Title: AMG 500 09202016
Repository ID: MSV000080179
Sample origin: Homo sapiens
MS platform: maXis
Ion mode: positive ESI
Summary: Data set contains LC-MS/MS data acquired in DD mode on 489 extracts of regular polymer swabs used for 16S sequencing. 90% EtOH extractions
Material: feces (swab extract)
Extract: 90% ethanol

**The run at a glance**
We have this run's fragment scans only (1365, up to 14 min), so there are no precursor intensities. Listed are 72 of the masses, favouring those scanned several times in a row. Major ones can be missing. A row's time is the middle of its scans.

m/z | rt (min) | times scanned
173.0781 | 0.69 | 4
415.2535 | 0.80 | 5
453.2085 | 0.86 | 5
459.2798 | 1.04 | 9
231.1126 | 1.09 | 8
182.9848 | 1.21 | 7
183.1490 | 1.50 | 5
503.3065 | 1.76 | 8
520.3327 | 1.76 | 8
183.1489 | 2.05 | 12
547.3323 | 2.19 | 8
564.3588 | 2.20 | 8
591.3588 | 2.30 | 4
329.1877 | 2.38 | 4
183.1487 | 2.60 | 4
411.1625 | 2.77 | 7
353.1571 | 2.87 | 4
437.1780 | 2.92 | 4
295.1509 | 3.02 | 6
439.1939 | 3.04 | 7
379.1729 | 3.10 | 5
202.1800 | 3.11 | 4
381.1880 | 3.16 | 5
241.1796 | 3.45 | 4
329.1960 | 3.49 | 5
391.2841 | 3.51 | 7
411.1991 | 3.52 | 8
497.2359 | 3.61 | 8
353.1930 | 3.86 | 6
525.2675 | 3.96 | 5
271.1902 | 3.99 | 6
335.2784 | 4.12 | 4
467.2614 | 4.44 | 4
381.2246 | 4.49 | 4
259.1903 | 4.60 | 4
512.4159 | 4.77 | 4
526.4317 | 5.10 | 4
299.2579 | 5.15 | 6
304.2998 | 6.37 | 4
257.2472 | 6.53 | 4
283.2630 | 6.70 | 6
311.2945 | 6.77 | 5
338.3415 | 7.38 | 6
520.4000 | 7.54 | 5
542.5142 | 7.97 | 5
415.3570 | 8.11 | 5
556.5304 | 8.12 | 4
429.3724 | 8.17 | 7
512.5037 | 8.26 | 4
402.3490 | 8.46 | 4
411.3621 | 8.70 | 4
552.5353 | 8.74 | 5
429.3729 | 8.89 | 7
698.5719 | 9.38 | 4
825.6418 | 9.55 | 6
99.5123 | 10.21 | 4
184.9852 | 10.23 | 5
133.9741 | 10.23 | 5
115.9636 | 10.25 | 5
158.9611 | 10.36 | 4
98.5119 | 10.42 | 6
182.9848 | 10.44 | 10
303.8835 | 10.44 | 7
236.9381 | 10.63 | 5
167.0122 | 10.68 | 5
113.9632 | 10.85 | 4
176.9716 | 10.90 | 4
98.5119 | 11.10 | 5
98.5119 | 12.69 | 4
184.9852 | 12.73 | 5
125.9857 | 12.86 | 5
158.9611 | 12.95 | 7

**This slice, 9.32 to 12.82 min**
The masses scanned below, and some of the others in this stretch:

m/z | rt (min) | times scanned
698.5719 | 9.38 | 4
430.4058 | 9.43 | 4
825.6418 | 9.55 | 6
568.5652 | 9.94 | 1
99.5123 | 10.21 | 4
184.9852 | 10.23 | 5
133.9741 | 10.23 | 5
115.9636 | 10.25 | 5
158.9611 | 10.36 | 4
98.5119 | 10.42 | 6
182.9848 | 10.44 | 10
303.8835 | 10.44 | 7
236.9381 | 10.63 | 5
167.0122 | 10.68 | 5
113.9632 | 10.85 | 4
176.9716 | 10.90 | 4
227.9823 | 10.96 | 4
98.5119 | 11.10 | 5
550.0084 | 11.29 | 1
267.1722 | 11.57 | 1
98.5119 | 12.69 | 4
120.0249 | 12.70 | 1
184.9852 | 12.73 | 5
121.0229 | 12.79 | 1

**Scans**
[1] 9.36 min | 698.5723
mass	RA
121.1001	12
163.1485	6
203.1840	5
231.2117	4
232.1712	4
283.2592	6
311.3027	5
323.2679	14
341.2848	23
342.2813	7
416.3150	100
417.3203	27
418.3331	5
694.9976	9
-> Ion formula probably C44H76NO5+. A better scan would help confirm this.
Assigned peaks:
- 121.1001 C9H13+
- 163.1485 C12H19+
- 416.3150 C26H42NO3+
Structure candidates for C44H77NO6 [M+H-H2O]+, most likely first:
- CCCCCCCCCCCCCCCCCC(=O)OC1CCC2(C)C(CCC3C2CC(O)C2(C)C(C(C)CCC(=O)NCC(=O)O)CCC32)C1 (0.22)
- not listed (0.78)

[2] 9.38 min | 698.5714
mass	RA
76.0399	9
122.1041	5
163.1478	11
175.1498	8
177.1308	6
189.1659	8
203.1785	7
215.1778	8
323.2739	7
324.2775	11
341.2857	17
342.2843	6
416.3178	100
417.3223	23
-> Ion formula probably C44H76NO5+. A better scan would help confirm this.

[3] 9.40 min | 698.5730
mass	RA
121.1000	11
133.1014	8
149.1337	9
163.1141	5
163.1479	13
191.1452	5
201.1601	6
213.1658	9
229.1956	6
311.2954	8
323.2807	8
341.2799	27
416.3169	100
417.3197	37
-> Ion formula probably C44H76NO5+. A better scan would help confirm this.

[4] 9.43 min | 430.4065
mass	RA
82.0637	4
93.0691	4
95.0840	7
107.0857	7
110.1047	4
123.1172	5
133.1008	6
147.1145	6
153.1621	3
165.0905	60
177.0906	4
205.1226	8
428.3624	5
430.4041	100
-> Fragments with one fitting formula: 165.0905 C10H13O2+, 133.1008 C10H13+. No confident formula. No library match.

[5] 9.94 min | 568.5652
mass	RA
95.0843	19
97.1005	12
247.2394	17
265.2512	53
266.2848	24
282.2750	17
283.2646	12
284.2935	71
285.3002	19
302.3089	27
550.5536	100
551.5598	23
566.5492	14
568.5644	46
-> Likely the lipid Cer 36:0;O2 (C36H73NO3, [M+H]+).
Assigned peaks:
- 95.0843 C7H11+
- 97.1005 C7H13+
- 265.2512 C18H33O+
- 284.2935 C18H38NO+
- 550.5536 C36H72NO2+ (H2O lost)
- 568.5644 C36H74NO3+ precursor

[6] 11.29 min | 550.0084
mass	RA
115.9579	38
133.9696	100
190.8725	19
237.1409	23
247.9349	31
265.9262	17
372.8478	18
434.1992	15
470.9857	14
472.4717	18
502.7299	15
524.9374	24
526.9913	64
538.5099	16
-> Likely inorganic or metal-containing ion.

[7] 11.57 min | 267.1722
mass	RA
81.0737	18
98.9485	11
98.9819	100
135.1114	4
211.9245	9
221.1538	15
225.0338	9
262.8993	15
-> Composition C12H28O4P+; not identified further. A better scan would help confirm this. Much of the strong signal is not assigned to this ion.

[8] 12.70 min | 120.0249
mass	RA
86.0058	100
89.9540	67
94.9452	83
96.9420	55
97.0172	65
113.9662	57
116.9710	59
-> Likely inorganic or metal-containing ion.

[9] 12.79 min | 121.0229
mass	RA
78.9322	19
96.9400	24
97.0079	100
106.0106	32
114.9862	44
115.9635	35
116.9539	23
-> Likely inorganic or metal-containing ion.

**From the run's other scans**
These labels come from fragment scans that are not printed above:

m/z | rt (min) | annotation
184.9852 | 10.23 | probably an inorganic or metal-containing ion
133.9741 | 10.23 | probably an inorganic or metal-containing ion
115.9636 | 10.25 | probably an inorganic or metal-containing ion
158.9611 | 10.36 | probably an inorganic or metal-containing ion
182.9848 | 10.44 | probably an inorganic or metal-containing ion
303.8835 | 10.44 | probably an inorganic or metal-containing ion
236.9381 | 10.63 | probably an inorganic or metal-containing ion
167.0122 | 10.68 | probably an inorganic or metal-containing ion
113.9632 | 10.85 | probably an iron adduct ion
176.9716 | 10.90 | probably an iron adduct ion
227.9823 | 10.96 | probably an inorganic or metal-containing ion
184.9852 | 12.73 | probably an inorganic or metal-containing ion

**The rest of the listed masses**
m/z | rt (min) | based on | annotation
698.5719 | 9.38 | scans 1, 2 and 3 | tentatively C44H76NO5+
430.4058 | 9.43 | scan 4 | unlabelled
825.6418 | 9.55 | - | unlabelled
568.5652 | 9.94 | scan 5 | likely Cer 36:0;O2, C36H73NO3 [M+H]+
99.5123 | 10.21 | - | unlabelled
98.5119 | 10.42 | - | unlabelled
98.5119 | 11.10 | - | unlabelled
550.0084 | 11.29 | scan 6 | probably an inorganic or metal-containing ion
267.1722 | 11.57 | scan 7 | probably C12H28O4P+ (the spectrum may be mixed)
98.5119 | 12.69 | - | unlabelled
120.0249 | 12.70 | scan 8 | probably an inorganic or metal-containing ion
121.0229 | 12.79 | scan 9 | probably an inorganic or metal-containing ion